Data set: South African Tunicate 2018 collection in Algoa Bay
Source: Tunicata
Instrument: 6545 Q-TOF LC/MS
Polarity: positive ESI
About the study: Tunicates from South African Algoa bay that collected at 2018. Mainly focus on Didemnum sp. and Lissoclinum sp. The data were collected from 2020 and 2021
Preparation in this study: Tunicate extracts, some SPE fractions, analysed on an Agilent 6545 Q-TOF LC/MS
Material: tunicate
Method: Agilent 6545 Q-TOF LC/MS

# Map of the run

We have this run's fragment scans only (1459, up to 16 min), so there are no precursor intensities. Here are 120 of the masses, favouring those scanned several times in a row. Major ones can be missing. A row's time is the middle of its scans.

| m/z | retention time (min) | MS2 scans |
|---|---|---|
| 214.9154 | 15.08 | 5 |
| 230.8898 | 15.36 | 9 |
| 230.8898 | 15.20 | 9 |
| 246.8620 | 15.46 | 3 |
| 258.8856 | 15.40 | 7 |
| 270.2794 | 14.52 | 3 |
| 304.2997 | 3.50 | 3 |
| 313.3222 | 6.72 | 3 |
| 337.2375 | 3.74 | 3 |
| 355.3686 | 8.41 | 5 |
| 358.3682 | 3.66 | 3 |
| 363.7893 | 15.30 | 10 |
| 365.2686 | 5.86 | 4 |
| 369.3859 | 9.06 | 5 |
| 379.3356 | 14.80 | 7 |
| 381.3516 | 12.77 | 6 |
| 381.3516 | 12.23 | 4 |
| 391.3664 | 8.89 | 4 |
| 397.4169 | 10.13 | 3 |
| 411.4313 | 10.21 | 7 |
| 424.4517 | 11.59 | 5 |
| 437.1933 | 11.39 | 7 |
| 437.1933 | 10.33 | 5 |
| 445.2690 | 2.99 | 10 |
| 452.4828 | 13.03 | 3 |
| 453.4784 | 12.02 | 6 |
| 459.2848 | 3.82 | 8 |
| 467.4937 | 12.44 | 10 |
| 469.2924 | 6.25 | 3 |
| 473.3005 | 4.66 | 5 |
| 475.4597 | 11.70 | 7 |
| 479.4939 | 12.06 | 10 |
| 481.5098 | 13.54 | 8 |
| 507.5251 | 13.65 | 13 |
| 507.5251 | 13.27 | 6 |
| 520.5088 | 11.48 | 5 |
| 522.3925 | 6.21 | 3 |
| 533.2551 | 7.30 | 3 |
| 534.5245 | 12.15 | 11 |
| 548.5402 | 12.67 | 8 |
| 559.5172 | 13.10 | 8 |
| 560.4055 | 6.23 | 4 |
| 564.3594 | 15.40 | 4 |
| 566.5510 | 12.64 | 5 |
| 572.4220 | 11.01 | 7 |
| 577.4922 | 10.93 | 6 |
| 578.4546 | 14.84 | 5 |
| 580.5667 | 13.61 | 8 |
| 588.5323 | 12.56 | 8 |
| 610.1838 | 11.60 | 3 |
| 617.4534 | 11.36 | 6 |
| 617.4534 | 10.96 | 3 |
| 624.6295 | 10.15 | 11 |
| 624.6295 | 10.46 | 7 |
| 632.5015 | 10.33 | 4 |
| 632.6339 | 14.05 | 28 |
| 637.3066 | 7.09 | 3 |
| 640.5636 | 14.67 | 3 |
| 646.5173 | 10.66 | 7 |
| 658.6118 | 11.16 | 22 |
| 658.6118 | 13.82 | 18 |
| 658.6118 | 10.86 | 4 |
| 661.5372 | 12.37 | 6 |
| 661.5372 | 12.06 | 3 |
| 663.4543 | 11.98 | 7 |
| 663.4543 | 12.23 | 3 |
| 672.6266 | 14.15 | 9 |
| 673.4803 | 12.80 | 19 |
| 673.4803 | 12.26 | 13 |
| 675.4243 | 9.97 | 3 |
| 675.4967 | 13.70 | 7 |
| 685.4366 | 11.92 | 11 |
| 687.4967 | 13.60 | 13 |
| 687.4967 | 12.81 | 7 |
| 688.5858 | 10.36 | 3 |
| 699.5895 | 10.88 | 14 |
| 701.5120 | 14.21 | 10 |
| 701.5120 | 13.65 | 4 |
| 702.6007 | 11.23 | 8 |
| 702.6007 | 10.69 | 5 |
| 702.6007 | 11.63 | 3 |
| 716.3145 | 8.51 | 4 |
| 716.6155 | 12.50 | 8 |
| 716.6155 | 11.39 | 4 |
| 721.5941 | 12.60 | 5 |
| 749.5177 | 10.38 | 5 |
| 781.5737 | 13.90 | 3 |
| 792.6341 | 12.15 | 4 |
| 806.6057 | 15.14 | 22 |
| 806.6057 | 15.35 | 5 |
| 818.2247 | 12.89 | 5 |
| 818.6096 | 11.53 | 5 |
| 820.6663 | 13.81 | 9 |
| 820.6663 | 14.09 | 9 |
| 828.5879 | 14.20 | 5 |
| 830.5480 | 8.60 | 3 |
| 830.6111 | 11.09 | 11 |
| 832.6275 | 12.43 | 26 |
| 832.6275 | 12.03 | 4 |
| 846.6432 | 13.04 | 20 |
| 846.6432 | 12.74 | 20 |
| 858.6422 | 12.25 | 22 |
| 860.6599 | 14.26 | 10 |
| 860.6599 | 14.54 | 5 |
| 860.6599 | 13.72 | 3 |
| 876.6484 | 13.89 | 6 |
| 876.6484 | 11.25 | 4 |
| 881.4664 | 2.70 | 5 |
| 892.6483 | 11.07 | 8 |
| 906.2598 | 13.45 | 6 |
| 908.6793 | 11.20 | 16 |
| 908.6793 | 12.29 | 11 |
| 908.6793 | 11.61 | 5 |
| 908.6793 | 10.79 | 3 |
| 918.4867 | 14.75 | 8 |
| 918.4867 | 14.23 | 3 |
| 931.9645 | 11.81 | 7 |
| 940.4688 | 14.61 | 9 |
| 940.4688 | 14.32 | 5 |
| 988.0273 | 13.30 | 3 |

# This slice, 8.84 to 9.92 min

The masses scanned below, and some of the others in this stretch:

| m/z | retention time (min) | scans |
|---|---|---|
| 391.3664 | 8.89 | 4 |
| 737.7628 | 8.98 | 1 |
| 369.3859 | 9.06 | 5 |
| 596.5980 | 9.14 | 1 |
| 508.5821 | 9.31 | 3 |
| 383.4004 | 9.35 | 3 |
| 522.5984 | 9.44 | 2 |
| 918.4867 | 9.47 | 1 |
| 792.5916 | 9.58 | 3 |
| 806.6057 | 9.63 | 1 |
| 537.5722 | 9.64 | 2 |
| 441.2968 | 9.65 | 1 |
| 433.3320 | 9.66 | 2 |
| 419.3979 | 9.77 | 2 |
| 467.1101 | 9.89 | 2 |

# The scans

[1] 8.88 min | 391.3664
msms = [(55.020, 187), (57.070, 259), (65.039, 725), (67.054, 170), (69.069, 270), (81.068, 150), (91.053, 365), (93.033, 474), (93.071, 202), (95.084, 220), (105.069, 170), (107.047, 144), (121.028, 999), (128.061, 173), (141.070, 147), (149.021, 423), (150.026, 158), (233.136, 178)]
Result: By mass alone: 141.070 C11H9+, 105.069 C8H9+, 91.053 C7H7+, 69.069 C5H9+, 67.054 C5H7+, 65.039 C5H5+, 57.070 C4H9+. Often a marker: 91.053 (benzyl or tropylium); isomers are possible.

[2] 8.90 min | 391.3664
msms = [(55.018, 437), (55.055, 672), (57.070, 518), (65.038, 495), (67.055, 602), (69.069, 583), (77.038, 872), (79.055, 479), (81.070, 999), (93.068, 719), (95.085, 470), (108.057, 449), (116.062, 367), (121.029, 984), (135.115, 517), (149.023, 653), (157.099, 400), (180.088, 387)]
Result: By mass alone: 95.085 C7H11+, 81.070 C6H9+, 77.038 C6H5+, 67.055 C5H7+, 65.038 C5H5+, 57.070 C4H9+, 55.055 C4H7+, 55.018 C3H3O+.

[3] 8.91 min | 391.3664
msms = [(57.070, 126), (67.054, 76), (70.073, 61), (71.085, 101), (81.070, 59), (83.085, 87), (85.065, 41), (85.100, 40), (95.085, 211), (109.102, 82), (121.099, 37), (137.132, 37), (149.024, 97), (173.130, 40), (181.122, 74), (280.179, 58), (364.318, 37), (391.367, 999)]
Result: By mass alone: 137.132 C10H17+, 95.085 C7H11+, 85.100 C6H13+, 85.065 C5H9O+, 83.085 C6H11+, 81.070 C6H9+, 71.085 C5H11+, 67.054 C5H7+, 57.070 C4H9+.

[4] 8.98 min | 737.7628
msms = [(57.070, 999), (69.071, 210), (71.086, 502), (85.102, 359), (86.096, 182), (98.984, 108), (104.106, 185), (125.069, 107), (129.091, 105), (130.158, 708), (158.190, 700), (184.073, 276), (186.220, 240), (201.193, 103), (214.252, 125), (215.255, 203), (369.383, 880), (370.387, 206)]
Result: The ion at 369.383 would be the monomer if this is a proton-bound dimer. By mass alone: 158.190 C10H24N+, 130.158 C8H20N+, 129.091 C7H13O2+, 104.106 C5H14NO+, 86.096 C5H12N+, 85.102 C6H13+, 71.086 C5H11+, 57.070 C4H9+. Often a marker: 104.106 (choline); isomers are possible.

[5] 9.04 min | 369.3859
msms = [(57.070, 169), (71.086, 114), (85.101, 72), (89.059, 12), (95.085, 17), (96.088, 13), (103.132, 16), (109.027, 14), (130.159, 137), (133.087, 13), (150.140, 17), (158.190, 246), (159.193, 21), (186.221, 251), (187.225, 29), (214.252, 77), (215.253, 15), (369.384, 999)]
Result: C23H49N2O+; most likely C23H48N2O as [M+H]+. No structure assigned. Likely class: Organic carbonic acids and derivatives.
Chance of each structure for C23H48N2O [M+H]+:
1-decyl-3-dodecylurea, CCCCCCCCCCCCNC(=O)NCCCCCCCCCC 26%
1-octyl-3-tetradecylurea, CCCCCCCCCCCCCCNC(=O)NCCCCCCCC 9%
other 65%
Annotated peaks:
369.384 = precursor
214.252 = C14H32N+
186.221 = C12H28N+
158.190 = C10H24N+
130.159 = C8H20N+
95.085 = C7H11+
85.101 = C6H13+
71.086 = C5H11+
57.070 = C4H9+

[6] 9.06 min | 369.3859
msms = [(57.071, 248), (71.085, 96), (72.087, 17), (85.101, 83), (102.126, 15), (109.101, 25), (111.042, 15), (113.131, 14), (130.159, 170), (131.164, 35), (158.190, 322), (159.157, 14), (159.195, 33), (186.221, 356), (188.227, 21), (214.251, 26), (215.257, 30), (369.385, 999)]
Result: C23H49N2O+; most likely C23H48N2O as [M+H]+. No structure assigned. Likely class: Organic carbonic acids and derivatives.
Chance of each structure for C23H48N2O [M+H]+:
1-decyl-3-dodecylurea, CCCCCCCCCCCCNC(=O)NCCCCCCCCCC 26%
1-octyl-3-tetradecylurea, CCCCCCCCCCCCCCNC(=O)NCCCCCCCC 9%
other 65%
Annotated peaks:
369.385 = precursor
214.251 = C14H32N+
186.221 = C12H28N+
158.190 = C10H24N+
130.159 = C8H20N+
109.101 = C8H13+
85.101 = C6H13+
71.085 = C5H11+
57.071 = C4H9+

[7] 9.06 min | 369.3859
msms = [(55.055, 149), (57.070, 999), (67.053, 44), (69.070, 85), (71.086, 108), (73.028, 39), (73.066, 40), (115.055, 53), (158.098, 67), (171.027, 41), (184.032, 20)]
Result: C23H49N2O+; most likely C23H48N2O as [M+H]+. No structure assigned.
Chance of each structure for C23H48N2O [M+H]+:
1-octyl-3-tetradecylurea, CCCCCCCCCCCCCCNC(=O)NCCCCCCCC 16%
other 84%
Annotated peaks:
71.086 = C5H11+
69.070 = C5H9+
57.070 = C4H9+

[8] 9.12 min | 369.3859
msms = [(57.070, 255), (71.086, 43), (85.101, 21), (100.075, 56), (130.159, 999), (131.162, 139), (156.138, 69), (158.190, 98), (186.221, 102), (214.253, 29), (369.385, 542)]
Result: C23H49N2O+; most likely C23H48N2O as [M+H]+. No structure assigned. Likely class: Organic carbonic acids and derivatives.
Annotated peaks:
369.385 = precursor
186.221 = C12H28N+
158.190 = C10H24N+
156.138 = C9H18NO+
130.159 = C8H20N+
100.075 = C5H10NO+
71.086 = C5H11+
57.070 = C4H9+

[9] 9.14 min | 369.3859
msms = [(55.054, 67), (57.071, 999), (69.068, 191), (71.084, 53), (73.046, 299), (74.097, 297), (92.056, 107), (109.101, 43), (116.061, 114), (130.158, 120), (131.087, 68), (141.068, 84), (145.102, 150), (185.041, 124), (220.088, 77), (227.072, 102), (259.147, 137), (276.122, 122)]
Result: Composition C23H49N2O+; not identified further. This scan alone may not settle the call.

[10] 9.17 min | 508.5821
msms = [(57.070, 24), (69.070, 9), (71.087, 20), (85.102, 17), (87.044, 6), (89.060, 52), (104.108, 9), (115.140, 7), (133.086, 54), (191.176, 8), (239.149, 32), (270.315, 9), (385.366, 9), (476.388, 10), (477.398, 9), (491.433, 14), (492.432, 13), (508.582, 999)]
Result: Composition C35H74N+; not identified further. This scan alone may not settle the call.

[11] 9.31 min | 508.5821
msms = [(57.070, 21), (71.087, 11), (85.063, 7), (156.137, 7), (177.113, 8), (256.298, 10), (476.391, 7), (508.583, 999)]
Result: Composition C35H74N+; not identified further.

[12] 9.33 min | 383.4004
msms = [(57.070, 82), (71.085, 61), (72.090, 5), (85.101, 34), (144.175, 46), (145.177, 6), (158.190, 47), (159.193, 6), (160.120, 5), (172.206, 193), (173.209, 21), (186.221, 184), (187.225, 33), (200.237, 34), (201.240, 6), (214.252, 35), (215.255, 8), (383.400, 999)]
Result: Ion formula probably C24H51N2O+.
Chance of each structure for C24H50N2O [M+H]+:
1-dodecyl-3-undecylurea, CCCCCCCCCCCCNC(=O)NCCCCCCCCCCC 43%
other 57%
Annotated peaks:
383.400 = precursor
214.252 = C14H32N+
200.237 = C13H30N+
186.221 = C12H28N+
172.206 = C11H26N+
158.190 = C10H24N+
144.175 = C9H22N+
85.101 = C6H13+
71.085 = C5H11+
57.070 = C4H9+

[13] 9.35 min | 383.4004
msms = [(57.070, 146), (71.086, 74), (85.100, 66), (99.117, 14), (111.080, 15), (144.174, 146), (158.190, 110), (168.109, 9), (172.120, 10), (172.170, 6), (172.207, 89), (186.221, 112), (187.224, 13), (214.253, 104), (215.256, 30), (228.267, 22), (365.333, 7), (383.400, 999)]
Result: Ion formula probably C24H51N2O+.
Chance of each structure for C24H50N2O [M+H]+:
1-dodecyl-3-undecylurea, CCCCCCCCCCCCNC(=O)NCCCCCCCCCCC 43%
other 57%
Annotated peaks:
383.400 = precursor
228.267 = C15H34N+
214.253 = C14H32N+
186.221 = C12H28N+
172.170 = C10H22NO+
158.190 = C10H24N+
144.174 = C9H22N+
111.080 = C7H11O+
99.117 = C7H15+
85.100 = C6H13+
71.086 = C5H11+
57.070 = C4H9+

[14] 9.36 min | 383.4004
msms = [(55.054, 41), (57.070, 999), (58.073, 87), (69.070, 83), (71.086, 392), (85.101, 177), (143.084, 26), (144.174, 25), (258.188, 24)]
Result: C24H51N2O+; most likely C24H50N2O as [M+H]+. No structure assigned.
Chance of each structure for C24H50N2O [M+H]+:
tricosylurea, CCCCCCCCCCCCCCCCCCCCCCCNC(N)=O 12%
21-methyldocosylurea, CC(C)CCCCCCCCCCCCCCCCCCCCNC(N)=O 4%
other 84%
Annotated peaks:
85.101 = C6H13+
71.086 = C5H11+
69.070 = C5H9+
57.070 = C4H9+
55.054 = C4H7+

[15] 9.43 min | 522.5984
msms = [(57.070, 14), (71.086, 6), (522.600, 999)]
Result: Composition C36H76N+; not identified further. Likely class: Organonitrogen compounds.
Annotated peaks:
522.600 = precursor
71.086 = C5H11+
57.070 = C4H9+

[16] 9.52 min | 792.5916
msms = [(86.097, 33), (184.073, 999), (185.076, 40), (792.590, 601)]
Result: [M+H]+ of PC O-38:6, C46H82NO7P (rule-based lipid annotation).
Annotated peaks:
792.590 = precursor
184.073 = C5H15NO4P+

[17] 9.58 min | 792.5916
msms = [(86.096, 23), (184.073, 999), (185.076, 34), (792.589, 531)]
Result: ether phosphatidylcholine; PC O-38:6; C46H82NO7P; [M+H]+.
Annotated peaks:
792.589 = precursor
184.073 = C5H15NO4P+

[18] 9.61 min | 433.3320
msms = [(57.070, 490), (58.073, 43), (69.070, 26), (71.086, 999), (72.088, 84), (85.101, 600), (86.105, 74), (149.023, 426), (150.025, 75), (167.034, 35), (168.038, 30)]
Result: C27H45O4+; most likely C27H44O4 as [M+H]+. No structure assigned. Likely class: Benzene and substituted derivatives.
Chance of each structure for C27H44O4 [M+H]+:
CC(C)CCCCCCCOC(=O)c1ccccc1C(=O)OCCCCCCC(C)C 14%
2-O-decyl 1-O-nonyl benzene-1,2-dicarboxylate, CCCCCCCCCCOC(=O)c1ccccc1C(=O)OCCCCCCCCC 9%
other 77%
Annotated peaks:
149.023 = C8H5O3+
85.101 = C6H13+
71.086 = C5H11+
57.070 = C4H9+

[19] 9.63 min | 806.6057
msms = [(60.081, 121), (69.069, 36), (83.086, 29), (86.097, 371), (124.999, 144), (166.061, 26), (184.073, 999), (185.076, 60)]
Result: Composition C47H85NO7P+; not identified further. Likely class: Glycerophospholipids.
Annotated peaks:
184.073 = C5H15NO4P+
124.999 = C2H6O4P+
86.097 = C5H12N+
60.081 = C3H10N+

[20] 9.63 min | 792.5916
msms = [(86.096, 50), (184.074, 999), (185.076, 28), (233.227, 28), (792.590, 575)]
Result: [M+H]+ of PC O-38:6, C46H82NO7P (rule-based lipid annotation).
Annotated peaks:
792.590 = precursor
184.074 = C5H15NO4P+
86.096 = C5H12N+

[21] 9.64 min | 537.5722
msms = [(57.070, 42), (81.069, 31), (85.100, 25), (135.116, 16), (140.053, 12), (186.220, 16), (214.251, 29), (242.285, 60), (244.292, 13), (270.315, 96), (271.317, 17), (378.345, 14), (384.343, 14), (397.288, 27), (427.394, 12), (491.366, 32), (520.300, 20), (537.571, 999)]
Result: Ion formula probably C35H73N2O+.

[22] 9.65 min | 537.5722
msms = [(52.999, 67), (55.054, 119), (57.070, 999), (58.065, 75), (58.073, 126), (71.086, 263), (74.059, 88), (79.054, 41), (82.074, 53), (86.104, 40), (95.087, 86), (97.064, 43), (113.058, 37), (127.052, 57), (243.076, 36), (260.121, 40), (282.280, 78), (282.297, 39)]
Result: By mass alone: 71.086 C5H11+, 58.065 C3H8N+, 57.070 C4H9+, 55.054 C4H7+. Formula candidates: C35H73N2O+, score 0.46.

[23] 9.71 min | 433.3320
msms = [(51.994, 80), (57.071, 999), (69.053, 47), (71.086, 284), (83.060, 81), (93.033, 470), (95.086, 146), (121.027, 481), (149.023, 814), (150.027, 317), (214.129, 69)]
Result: C27H45O4+; most likely C27H44O4 as [M+H]+. No structure assigned. Likely class: Benzene and substituted derivatives.
Chance of each structure for C27H44O4 [M+H]+:
CC(C)CCCCCCCCOC(=O)c1ccccc1C(=O)OCCCCCC(C)C 17%
CC(C)CCCCCCCOC(=O)c1ccccc1C(=O)OCCCCCCC(C)C 14%
2-O-decyl 1-O-nonyl benzene-1,2-dicarboxylate, CCCCCCCCCCOC(=O)c1ccccc1C(=O)OCCCCCCCCC 10%
2-O-(8-methylnonyl) 1-O-nonyl benzene-1,2-dicarboxylate, CCCCCCCCCOC(=O)c1ccccc1C(=O)OCCCCCCCC(C)C 5%
other 54%
Annotated peaks:
149.023 = C8H5O3+
95.086 = C7H11+
93.033 = C6H5O+
57.071 = C4H9+

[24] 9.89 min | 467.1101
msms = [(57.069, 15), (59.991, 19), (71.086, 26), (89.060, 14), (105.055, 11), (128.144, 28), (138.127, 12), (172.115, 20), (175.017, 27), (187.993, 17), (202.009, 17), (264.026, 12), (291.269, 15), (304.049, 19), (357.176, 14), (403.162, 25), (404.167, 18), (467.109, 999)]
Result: [M+H]+ of C23H22Cl2F2N2O2; best candidate, uncertain: CC(C)(C)CC1NC(C(=O)O)C(c2cccc(Cl)c2F)C1(C#N)c1ccc(Cl)cc1F. This scan alone may not settle the call.
Chance of each structure for C23H22Cl2F2N2O2 [M+H]+:
CC(C)(C)CC1NC(C(=O)O)C(c2cccc(Cl)c2F)C1(C#N)c1ccc(Cl)cc1F 62%
other 38%
Annotated peaks:
467.109 = precursor
357.176 = C21H23F2N2O+
138.127 = C9H16N+
128.144 = C8H18N+
71.086 = C5H11+
57.069 = C4H9+

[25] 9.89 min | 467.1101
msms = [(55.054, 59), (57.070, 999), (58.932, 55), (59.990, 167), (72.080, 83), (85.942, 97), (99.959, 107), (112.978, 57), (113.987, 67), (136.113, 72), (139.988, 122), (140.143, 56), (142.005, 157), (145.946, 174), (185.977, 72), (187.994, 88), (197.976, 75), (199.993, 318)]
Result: [M+H]+ of C23H22Cl2F2N2O2; best candidate, uncertain: CC(C)(C)CC1NC(C(=O)O)C(c2cccc(Cl)c2F)C1(C#N)c1ccc(Cl)cc1F.
Chance of each structure for C23H22Cl2F2N2O2 [M+H]+:
CC(C)(C)CC1NC(C(=O)O)C(c2cccc(Cl)c2F)C1(C#N)c1ccc(Cl)cc1F 68%
other 32%
Annotated peaks:
142.005 = C6H5ClNO+
140.143 = C9H18N+
113.987 = C2H6Cl2N+
112.978 = C5H2ClO+
72.080 = C4H10N+
57.070 = C4H9+
55.054 = C4H7+

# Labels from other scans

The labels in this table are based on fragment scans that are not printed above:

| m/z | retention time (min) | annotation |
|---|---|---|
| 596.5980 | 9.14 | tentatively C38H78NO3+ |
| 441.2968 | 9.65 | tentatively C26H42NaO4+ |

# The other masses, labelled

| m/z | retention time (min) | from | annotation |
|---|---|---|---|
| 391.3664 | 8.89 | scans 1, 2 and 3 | unknown |
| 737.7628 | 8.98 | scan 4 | unknown |
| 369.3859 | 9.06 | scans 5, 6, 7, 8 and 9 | probably C23H48N2O [M+H]+ |
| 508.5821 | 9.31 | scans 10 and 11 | probably C35H74N+ |
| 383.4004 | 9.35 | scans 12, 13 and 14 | probably C24H50N2O [M+H]+ |
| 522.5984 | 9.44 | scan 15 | C36H76N+ |
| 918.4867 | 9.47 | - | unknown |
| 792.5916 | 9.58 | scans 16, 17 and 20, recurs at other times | PC O-38:6, C46H82NO7P [M+H]+ (perhaps background, or a peak's tail) |
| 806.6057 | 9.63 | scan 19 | C47H85NO7P+ |
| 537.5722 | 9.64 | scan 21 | tentatively C35H73N2O+ |
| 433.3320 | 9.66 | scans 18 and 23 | probably C27H44O4 [M+H]+ |
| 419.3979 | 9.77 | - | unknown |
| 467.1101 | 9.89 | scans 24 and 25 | tentatively CC(C)(C)CC1NC(C(=O)O)C(c2cccc(Cl)c2F)C1(C#N)c1ccc(Cl)cc1F, C23H22Cl2F2N2O2 [M+H]+ |